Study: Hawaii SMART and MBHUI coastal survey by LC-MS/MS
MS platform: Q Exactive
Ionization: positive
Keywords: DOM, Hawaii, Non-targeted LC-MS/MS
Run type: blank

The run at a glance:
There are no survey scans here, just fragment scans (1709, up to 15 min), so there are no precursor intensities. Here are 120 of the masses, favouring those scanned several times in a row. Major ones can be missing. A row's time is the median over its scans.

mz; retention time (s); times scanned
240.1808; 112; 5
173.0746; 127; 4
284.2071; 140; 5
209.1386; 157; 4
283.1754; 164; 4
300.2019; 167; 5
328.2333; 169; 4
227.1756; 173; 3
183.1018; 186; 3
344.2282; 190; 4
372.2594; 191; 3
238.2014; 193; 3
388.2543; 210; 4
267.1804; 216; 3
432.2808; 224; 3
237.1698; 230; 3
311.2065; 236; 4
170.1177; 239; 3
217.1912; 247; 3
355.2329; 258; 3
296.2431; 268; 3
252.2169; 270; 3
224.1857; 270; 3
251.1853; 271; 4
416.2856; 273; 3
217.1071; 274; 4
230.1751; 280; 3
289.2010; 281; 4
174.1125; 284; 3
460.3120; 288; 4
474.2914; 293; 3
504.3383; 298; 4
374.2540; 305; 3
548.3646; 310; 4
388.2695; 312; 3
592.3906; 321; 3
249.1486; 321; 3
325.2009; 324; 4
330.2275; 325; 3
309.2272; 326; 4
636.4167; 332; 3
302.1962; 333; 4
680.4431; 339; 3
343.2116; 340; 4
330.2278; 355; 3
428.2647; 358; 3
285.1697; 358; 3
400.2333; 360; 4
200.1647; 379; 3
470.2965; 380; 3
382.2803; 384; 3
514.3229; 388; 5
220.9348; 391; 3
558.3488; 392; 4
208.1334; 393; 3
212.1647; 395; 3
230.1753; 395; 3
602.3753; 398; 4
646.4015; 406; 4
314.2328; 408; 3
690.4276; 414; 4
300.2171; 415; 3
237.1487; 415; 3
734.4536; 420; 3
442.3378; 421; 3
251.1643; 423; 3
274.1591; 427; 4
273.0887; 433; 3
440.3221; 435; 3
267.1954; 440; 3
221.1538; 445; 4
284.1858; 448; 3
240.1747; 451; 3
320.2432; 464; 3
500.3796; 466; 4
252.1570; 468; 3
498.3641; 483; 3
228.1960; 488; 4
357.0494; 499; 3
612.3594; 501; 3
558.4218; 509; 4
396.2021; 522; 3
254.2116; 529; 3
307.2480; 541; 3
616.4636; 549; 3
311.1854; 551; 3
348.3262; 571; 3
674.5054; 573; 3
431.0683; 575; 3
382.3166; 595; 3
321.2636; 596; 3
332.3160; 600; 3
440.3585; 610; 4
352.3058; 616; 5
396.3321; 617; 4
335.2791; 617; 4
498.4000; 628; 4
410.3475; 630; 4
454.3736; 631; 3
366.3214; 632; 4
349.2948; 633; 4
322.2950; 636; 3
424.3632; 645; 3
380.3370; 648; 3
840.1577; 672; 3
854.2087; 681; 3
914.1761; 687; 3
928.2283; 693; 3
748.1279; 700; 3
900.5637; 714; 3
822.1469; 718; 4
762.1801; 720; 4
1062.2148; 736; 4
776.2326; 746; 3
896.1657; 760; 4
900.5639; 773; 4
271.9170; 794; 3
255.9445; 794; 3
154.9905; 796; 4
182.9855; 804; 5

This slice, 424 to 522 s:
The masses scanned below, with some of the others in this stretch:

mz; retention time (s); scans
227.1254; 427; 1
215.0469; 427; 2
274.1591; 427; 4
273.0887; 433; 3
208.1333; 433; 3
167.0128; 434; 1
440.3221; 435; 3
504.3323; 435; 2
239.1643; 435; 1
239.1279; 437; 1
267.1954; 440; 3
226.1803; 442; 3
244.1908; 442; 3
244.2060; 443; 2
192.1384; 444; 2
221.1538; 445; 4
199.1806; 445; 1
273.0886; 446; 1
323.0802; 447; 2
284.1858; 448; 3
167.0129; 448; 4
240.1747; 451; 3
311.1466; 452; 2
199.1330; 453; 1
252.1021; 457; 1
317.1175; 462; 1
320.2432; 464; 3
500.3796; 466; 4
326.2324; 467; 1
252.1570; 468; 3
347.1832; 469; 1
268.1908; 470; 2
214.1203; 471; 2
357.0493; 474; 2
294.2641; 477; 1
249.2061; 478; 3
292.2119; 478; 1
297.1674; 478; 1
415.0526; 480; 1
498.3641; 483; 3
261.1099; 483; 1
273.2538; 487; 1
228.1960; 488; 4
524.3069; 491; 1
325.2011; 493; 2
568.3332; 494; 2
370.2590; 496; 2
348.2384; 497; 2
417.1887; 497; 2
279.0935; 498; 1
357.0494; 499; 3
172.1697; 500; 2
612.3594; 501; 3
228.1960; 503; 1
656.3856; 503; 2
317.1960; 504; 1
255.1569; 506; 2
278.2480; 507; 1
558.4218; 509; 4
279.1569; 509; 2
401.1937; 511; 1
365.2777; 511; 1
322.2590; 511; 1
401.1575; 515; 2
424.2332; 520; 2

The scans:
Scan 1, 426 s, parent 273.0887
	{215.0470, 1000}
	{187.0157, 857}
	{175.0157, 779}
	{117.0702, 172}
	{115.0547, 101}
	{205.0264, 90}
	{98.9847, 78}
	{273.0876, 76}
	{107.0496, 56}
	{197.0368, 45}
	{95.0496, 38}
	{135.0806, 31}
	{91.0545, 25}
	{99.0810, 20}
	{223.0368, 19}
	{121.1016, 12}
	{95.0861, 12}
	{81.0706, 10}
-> Tentative composition C12H18O5P+.
Fragment ions:
273.0876 C12H18O5P+ precursor
215.0470 C9H12O4P+ loss of C3H6O
205.0264 C7H10O5P+ loss of C5H8
197.0368 C9H10O3P+ loss of C3H8O2
187.0157 C7H8O4P+ loss of C5H10O
175.0157 C6H8O4P+ loss of C6H10O
117.0702 C9H9+
115.0547 C9H7+
107.0496 C7H7O+
98.9847 H4O4P+

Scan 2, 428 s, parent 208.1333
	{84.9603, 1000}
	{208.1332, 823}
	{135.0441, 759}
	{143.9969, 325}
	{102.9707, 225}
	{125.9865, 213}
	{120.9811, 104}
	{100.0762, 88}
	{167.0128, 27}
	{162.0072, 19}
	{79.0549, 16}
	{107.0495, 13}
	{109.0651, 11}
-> Composition C12H18NO2+; not identified further. Much of the strong signal is not assigned to this ion.

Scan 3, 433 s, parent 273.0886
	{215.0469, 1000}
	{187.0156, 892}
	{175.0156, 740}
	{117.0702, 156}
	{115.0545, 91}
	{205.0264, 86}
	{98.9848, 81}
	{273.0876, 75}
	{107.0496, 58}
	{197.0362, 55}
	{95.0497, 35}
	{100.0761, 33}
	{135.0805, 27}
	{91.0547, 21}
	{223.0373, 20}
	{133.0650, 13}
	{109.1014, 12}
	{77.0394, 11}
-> Tentative composition C12H18O5P+.
Fragment ions:
273.0876 C12H18O5P+ precursor
215.0469 C9H12O4P+ loss of C3H6O
205.0264 C7H10O5P+ loss of C5H8
197.0362 C9H10O3P+ loss of C3H8O2
187.0156 C7H8O4P+ loss of C5H10O
175.0156 C6H8O4P+ loss of C6H10O
117.0702 C9H9+
115.0545 C9H7+
107.0496 C7H7O+
98.9848 H4O4P+

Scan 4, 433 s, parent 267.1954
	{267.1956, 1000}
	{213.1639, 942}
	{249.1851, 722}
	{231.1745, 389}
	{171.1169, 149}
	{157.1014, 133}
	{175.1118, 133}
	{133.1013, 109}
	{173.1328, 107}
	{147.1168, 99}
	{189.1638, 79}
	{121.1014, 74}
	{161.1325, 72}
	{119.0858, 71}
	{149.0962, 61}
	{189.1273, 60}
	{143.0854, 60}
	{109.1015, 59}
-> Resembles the [M+H-H2O]+ spectrum of aphidicolin (CC1(CO)C(O)CCC2(C)C1CCC1CC3CC12CCC3(O)CO, m/z 321.2424); the precursor differs by -C4H6. Ion formula C16H27O3+. Treat the relationship as a lead only.
Fragment ions:
267.1956 C16H27O3+ precursor
249.1851 C16H25O2+ loss of H2O
231.1745 C16H23O+ loss of 2 H2O
213.1639 C16H21+ loss of 3 H2O
189.1273 C13H17O+
173.1328 C13H17+
171.1169 C13H15+
161.1325 C12H17+
149.0962 C10H13O+
147.1168 C11H15+
143.0854 C11H11+
133.1013 C10H13+
121.1014 C9H13+
119.0858 C9H11+
109.1015 C8H13+

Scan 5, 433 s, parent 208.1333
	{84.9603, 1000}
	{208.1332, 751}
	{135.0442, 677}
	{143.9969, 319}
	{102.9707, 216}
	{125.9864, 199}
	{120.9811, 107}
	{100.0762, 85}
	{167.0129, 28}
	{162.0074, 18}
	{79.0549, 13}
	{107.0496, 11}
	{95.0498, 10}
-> Composition C12H18NO2+; not identified further. Much of the strong signal is not assigned to this ion.

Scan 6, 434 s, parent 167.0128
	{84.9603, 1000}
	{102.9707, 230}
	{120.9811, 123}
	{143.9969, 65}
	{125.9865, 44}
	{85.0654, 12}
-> Reads as inorganic or metal-containing ion.

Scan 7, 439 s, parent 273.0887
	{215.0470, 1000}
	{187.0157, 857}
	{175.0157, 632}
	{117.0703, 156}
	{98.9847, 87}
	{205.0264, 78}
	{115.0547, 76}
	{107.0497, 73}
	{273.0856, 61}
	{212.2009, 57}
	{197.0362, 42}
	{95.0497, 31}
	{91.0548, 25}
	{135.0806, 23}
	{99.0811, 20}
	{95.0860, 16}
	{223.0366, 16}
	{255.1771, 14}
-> Tentative composition C12H18O5P+.
Fragment ions:
215.0470 C9H12O4P+ loss of C3H6O
205.0264 C7H10O5P+ loss of C5H8
197.0362 C9H10O3P+ loss of C3H8O2
187.0157 C7H8O4P+ loss of C5H10O
175.0157 C6H8O4P+ loss of C6H10O
117.0703 C9H9+
115.0547 C9H7+
107.0497 C7H7O+
98.9847 H4O4P+

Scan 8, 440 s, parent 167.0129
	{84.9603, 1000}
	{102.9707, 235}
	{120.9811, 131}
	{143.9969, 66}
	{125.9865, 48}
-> Reads as inorganic or metal-containing ion.

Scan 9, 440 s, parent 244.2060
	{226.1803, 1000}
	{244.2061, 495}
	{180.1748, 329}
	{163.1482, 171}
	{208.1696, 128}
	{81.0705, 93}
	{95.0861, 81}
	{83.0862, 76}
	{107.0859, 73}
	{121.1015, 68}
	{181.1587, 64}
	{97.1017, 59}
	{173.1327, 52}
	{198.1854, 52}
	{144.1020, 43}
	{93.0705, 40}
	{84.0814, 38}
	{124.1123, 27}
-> Fragments with one fitting formula: 173.1327 C13H17+, 163.1482 C12H19+, 121.1015 C9H13+, 107.0859 C8H11+, 97.1017 C7H13+, 95.0861 C7H11+, 83.0862 C6H11+, 81.0705 C6H9+.

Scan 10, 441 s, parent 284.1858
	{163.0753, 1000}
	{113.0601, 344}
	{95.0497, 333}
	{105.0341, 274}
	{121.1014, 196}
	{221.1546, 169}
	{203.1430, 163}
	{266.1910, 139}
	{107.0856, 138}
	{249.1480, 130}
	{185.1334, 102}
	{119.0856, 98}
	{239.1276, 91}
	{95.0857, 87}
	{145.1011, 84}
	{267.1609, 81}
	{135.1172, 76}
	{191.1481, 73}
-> Likely formula C15H22O4 ([M+NH4]+, ion C15H26NO4+).
Fragment ions:
267.1609 C15H23O4+ loss of NH3
249.1480 C15H21O3+ loss of H2O + NH3
239.1276 C13H19O4+ loss of C2H7N
221.1546 C14H21O2+ loss of CH5NO2
203.1430 C14H19O+
185.1334 C14H17+
145.1011 C11H13+
135.1172 C10H15+
121.1014 C9H13+
119.0856 C9H11+
113.0601 C6H9O2+
107.0856 C8H11+
105.0341 C7H5O+
95.0857 C7H11+
95.0497 C6H7O+

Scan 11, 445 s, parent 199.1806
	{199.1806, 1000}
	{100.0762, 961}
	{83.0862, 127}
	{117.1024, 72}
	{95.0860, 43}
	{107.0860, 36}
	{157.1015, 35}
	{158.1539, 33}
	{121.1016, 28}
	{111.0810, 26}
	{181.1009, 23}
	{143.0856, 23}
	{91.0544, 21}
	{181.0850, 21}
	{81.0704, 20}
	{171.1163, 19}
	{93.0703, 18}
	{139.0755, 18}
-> Likely formula C11H22N2O ([M+H]+, ion C11H23N2O+).
Fragment ions:
199.1806 C11H23N2O+ precursor
117.1024 C5H13N2O+ loss of C6H10
100.0762 C5H10NO+ loss of C6H13N
95.0860 C7H11+
83.0862 C6H11+

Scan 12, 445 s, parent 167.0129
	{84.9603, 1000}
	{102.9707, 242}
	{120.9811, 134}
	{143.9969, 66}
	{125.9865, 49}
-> Reads as inorganic or metal-containing ion.

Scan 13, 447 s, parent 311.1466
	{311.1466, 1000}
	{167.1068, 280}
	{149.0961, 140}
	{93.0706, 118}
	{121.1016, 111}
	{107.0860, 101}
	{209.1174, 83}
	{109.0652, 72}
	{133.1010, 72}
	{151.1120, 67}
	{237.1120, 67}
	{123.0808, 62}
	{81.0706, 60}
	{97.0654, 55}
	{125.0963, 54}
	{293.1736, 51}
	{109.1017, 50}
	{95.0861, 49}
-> Tentative composition C14H24NaO6+. This ion alone may not settle the call.
Fragment ions:
311.1466 C14H24NaO6+ precursor
237.1120 C13H17O4+
209.1174 C12H17O3+
167.1068 C10H15O2+
151.1120 C10H15O+
149.0961 C10H13O+
133.1010 C10H13+
125.0963 C8H13O+
123.0808 C8H11O+
121.1016 C9H13+
109.1017 C8H13+
109.0652 C7H9O+
107.0860 C8H11+
97.0654 C6H9O+
95.0861 C7H11+
93.0706 C7H9+
81.0706 C6H9+

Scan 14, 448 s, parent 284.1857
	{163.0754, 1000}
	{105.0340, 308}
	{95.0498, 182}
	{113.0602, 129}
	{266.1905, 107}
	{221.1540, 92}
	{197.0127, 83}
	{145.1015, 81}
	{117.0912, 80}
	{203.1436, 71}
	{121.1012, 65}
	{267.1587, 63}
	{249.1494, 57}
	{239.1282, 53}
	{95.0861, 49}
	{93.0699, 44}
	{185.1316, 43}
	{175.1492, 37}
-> Likely formula C15H22O4 ([M+NH4]+, ion C15H26NO4+). Much of the strong signal is not assigned to this ion.

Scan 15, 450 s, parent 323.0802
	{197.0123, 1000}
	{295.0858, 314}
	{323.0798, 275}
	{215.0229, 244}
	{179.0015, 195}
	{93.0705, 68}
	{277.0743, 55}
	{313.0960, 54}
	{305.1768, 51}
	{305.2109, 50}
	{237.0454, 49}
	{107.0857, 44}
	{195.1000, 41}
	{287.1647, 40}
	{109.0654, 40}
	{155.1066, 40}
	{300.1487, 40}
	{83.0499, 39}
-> Reads as metal adduct ion.

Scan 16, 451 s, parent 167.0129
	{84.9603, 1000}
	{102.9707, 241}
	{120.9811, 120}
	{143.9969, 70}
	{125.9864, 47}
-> Reads as inorganic or metal-containing ion.

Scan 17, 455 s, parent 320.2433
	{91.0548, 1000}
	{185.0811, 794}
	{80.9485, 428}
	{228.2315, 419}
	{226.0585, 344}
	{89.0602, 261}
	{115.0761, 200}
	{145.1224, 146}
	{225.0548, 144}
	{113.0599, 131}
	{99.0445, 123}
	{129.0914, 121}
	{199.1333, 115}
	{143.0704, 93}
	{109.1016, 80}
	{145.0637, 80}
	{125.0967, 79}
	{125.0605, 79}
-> Fragments with one fitting formula: 129.0914 C7H13O2+, 115.0761 C6H11O2+, 109.1016 C8H13+, 99.0445 C5H7O2+, 91.0548 C7H7+, 89.0602 C4H9O2+.

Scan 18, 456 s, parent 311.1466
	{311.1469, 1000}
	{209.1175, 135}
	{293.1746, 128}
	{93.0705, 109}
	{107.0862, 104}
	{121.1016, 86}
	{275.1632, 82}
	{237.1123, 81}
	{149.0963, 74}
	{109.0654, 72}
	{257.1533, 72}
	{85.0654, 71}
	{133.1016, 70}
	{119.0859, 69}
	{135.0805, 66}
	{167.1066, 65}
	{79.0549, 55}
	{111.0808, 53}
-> Tentative composition C14H24NaO6+. This ion alone may not settle the call.
Fragment ions:
311.1469 C14H24NaO6+ precursor
237.1123 C13H17O4+
209.1175 C12H17O3+
167.1066 C10H15O2+
149.0963 C10H13O+
135.0805 C9H11O+
133.1016 C10H13+
121.1016 C9H13+
119.0859 C9H11+
111.0808 C7H11O+
109.0654 C7H9O+
107.0862 C8H11+
93.0705 C7H9+
85.0654 C5H9O+
79.0549 C6H7+

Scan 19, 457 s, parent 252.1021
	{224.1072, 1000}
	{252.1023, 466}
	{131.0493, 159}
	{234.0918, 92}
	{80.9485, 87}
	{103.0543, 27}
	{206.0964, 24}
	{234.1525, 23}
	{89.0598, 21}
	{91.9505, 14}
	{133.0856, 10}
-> Likely formula C16H13NO2 ([M+H]+, ion C16H14NO2+).
Fragment ions:
252.1023 C16H14NO2+ precursor
234.0918 C16H12NO+ loss of H2O
224.1072 C15H14NO+ loss of CO
131.0493 C9H7O+

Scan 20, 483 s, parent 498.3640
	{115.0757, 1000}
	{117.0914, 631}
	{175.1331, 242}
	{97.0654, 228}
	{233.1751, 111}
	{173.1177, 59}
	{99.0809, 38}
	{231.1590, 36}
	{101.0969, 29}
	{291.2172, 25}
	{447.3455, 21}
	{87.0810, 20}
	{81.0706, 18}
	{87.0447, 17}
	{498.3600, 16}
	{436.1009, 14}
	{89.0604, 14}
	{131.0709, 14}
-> Likely formula C24H48O9 ([M+NH4]+, ion C24H52NO9+).
Fragment ions:
498.3600 C24H52NO9+ precursor
233.1751 C12H25O4+
175.1331 C9H19O3+
173.1177 C9H17O3+
117.0914 C6H13O2+
115.0757 C6H11O2+
97.0654 C6H9O+

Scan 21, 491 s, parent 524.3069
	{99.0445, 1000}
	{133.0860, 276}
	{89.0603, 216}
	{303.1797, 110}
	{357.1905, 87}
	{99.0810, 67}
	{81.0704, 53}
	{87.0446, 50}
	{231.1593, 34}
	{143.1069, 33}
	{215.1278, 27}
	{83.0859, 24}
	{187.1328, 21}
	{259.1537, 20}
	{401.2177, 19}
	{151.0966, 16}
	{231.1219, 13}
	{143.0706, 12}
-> Likely formula C24H42O11 ([M+NH4]+, ion C24H46NO11+). Class: Organooxygen compounds.
Fragment ions:
303.1797 C15H27O6+
133.0860 C6H13O3+
99.0810 C6H11O+
99.0445 C5H7O2+
89.0603 C4H9O2+
87.0446 C4H7O2+
81.0704 C6H9+

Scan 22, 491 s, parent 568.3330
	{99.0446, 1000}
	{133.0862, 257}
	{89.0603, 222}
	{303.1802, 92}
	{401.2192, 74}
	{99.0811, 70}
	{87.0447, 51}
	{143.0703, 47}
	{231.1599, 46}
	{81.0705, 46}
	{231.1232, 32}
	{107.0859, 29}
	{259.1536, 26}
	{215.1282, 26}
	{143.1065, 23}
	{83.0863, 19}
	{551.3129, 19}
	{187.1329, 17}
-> Likely formula C26H46O12 ([M+NH4]+, ion C26H50NO12+). Class: Carboxylic acids and derivatives.
Fragment ions:
303.1802 C15H27O6+
231.1599 C12H23O4+
143.0703 C7H11O3+
133.0862 C6H13O3+
99.0811 C6H11O+
99.0446 C5H7O2+
89.0603 C4H9O2+
87.0447 C4H7O2+
81.0705 C6H9+

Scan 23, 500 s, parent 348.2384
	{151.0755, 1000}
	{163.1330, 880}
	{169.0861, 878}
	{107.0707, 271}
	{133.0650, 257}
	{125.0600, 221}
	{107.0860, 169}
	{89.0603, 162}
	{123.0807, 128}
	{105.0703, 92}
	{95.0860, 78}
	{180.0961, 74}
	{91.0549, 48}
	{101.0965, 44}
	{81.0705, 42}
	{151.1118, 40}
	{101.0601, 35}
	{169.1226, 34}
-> Likely formula C17H30O6 ([M+NH4]+, ion C17H34NO6+).
Fragment ions:
169.0861 C9H13O3+
163.1330 C8H19O3+
151.0755 C9H11O2+
133.0650 C9H9O+
125.0600 C7H9O2+
123.0807 C8H11O+
107.0860 C8H11+
107.0707 C4H11O3+
105.0703 C8H9+
101.0965 C6H13O+
95.0860 C7H11+
91.0549 C7H7+
89.0603 C4H9O2+
81.0705 C6H9+

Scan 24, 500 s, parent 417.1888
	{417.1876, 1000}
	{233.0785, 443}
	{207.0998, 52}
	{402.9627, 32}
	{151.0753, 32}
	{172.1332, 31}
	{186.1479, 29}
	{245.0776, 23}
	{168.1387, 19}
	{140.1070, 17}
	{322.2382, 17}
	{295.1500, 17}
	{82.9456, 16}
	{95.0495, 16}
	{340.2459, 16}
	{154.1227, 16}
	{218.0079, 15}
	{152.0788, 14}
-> Tentative composition C21H30NaO7+. This ion alone may not settle the call.
Fragment ions:
417.1876 C21H30NaO7+ precursor
233.0785 C11H14NaO4+
207.0998 C10H16NaO3+
151.0753 C9H11O2+

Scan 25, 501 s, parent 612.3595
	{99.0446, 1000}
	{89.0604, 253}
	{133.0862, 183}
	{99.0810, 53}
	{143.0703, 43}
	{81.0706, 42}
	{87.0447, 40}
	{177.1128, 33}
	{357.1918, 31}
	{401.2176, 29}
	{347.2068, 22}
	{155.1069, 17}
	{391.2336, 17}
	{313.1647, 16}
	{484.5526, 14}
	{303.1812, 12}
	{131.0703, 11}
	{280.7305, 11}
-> Likely formula C28H50O13 ([M+NH4]+, ion C28H54NO13+). Class: Carboxylic acids and derivatives.
Fragment ions:
143.0703 C7H11O3+
133.0862 C6H13O3+
99.0810 C6H11O+
99.0446 C5H7O2+
89.0604 C4H9O2+
87.0447 C4H7O2+
81.0706 C6H9+

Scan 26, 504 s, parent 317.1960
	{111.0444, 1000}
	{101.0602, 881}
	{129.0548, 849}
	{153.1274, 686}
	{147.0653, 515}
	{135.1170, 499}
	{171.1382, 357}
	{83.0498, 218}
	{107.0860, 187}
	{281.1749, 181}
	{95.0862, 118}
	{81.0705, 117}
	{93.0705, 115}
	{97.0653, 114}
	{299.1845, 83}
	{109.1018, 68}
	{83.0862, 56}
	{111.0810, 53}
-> Likely formula C16H28O6 ([M+H]+, ion C16H29O6+).
Fragment ions:
281.1749 C16H25O4+ loss of 2 H2O
171.1382 C10H19O2+
153.1274 C10H17O+
147.0653 C6H11O4+
135.1170 C10H15+
129.0548 C6H9O3+
111.0810 C7H11O+
111.0444 C6H7O2+
109.1018 C8H13+
107.0860 C8H11+
101.0602 C5H9O2+
97.0653 C6H9O+
95.0862 C7H11+
93.0705 C7H9+
83.0862 C6H11+
83.0498 C5H7O+
81.0705 C6H9+

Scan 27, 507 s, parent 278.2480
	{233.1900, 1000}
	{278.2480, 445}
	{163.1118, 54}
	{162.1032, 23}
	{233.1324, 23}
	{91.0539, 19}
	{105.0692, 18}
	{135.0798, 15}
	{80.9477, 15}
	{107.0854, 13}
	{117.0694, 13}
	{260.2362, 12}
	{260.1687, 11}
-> Tentative composition C18H32NO+.
Fragment ions:
278.2480 C18H32NO+ precursor
233.1900 C16H25O+ loss of C2H7N
163.1118 C11H15O+

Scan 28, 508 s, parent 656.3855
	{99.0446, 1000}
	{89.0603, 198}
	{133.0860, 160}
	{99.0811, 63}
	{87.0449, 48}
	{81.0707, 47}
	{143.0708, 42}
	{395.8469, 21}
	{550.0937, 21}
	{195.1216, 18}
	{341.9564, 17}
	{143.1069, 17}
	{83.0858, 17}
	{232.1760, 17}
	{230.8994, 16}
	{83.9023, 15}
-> Likely formula C30H54O14 ([M+NH4]+, ion C30H58NO14+).
Fragment ions:
143.0708 C7H11O3+
133.0860 C6H13O3+
99.0811 C6H11O+
99.0446 C5H7O2+
89.0603 C4H9O2+
87.0449 C4H7O2+
81.0707 C6H9+

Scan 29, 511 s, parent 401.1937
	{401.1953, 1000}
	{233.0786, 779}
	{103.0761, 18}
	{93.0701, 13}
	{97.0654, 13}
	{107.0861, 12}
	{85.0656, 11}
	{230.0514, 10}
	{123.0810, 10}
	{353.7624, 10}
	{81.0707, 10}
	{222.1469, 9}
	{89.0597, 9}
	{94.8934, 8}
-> Likely formula C21H30O6 ([M+Na]+, ion C21H30NaO6+).
Ranked candidates for C21H30O6 [M+Na]+:
C=C(C)C(CCC(C)=CCOc1cc(O)cc(O)c1C(=O)C(C)CC)OO (39%)
something else (61%)
Fragment ions:
401.1953 C21H30NaO6+ precursor
233.0786 C11H14NaO4+

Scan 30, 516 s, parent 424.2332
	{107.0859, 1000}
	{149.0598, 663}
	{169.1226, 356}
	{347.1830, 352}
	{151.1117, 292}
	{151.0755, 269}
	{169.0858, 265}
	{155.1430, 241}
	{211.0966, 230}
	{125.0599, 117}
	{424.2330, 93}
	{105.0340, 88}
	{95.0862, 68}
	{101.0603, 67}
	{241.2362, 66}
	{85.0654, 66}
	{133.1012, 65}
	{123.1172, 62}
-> Tentative composition C22H34NO7+.
Fragment ions:
424.2330 C22H34NO7+ precursor
211.0966 C11H15O4+
169.1226 C10H17O2+
169.0858 C9H13O3+
155.1430 C10H19O+
151.1117 C10H15O+
151.0755 C9H11O2+
149.0598 C9H9O2+
133.1012 C10H13+
125.0599 C7H9O2+
123.1172 C9H15+
107.0859 C8H11+
105.0340 C7H5O+
101.0603 C5H9O2+
95.0862 C7H11+
85.0654 C5H9O+

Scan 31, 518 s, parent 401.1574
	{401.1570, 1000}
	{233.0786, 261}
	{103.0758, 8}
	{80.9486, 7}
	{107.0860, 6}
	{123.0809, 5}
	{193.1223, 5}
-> Likely formula C20H26O7 ([M+Na]+, ion C20H26NaO7+).
Fragment ions:
401.1570 C20H26NaO7+ precursor
233.0786 C11H14NaO4+

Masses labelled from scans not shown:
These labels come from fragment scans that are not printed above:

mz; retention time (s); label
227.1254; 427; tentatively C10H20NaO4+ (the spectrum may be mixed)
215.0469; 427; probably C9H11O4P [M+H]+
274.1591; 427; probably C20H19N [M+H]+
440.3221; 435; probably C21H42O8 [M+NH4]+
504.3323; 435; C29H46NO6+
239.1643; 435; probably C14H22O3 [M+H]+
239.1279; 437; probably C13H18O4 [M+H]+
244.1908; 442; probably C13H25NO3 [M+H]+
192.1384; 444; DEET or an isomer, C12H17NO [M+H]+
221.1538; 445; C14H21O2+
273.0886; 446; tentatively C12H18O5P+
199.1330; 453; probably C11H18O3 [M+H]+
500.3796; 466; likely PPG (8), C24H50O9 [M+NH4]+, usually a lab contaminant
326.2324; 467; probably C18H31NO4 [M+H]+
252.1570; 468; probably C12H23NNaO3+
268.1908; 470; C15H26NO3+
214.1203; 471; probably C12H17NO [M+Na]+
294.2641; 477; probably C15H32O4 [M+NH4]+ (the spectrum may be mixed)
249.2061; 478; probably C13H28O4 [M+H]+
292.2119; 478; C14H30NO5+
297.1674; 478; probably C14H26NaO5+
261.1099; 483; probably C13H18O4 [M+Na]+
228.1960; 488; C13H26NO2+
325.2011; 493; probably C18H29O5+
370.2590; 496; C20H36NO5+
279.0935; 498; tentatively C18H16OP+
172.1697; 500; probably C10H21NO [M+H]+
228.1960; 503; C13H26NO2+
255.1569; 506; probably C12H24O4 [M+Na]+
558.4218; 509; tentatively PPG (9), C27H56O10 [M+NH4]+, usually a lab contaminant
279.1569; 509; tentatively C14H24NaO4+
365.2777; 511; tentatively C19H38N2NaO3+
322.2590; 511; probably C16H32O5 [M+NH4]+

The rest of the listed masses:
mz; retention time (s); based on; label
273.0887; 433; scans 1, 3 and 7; tentatively C12H18O5P+
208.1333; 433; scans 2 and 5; probably C12H18NO2+ (the spectrum may be mixed)
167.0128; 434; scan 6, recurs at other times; probably an inorganic or metal-containing ion (perhaps background, or a peak's tail)
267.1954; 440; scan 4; C16H27O3+
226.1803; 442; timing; probably [M+H-H2O]+ of the molecule that gives 244.1908 (C13H25NO3)
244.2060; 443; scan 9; not assigned
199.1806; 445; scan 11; probably C11H22N2O [M+H]+
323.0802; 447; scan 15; probably a metal adduct ion
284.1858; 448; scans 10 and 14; probably C15H22O4 [M+NH4]+
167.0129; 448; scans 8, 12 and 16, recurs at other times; probably an inorganic or metal-containing ion (perhaps background, or a peak's tail)
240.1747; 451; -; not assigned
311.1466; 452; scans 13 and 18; tentatively C14H24NaO6+
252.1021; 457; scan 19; probably C16H13NO2 [M+H]+
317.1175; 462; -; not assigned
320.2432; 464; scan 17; not assigned
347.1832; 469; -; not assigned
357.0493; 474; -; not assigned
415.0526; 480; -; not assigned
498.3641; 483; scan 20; probably C24H48O9 [M+NH4]+
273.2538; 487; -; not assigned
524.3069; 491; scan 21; probably C24H42O11 [M+NH4]+
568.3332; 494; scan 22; probably C26H46O12 [M+NH4]+
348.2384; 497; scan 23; probably C17H30O6 [M+NH4]+
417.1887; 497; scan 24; tentatively C21H30NaO7+
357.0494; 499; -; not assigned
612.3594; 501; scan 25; probably C28H50O13 [M+NH4]+
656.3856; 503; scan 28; probably C30H54O14 [M+NH4]+
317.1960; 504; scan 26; probably C16H28O6 [M+H]+
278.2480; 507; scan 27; tentatively C18H32NO+
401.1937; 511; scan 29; probably C21H30O6 [M+Na]+
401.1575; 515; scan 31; probably C20H26O7 [M+Na]+
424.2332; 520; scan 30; tentatively C22H34NO7+

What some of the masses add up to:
- At 442 s, 2 masses probably come from one molecule, C13H25NO3: 244.1908 [M+H]+ and 226.1803 [M+H-H2O]+.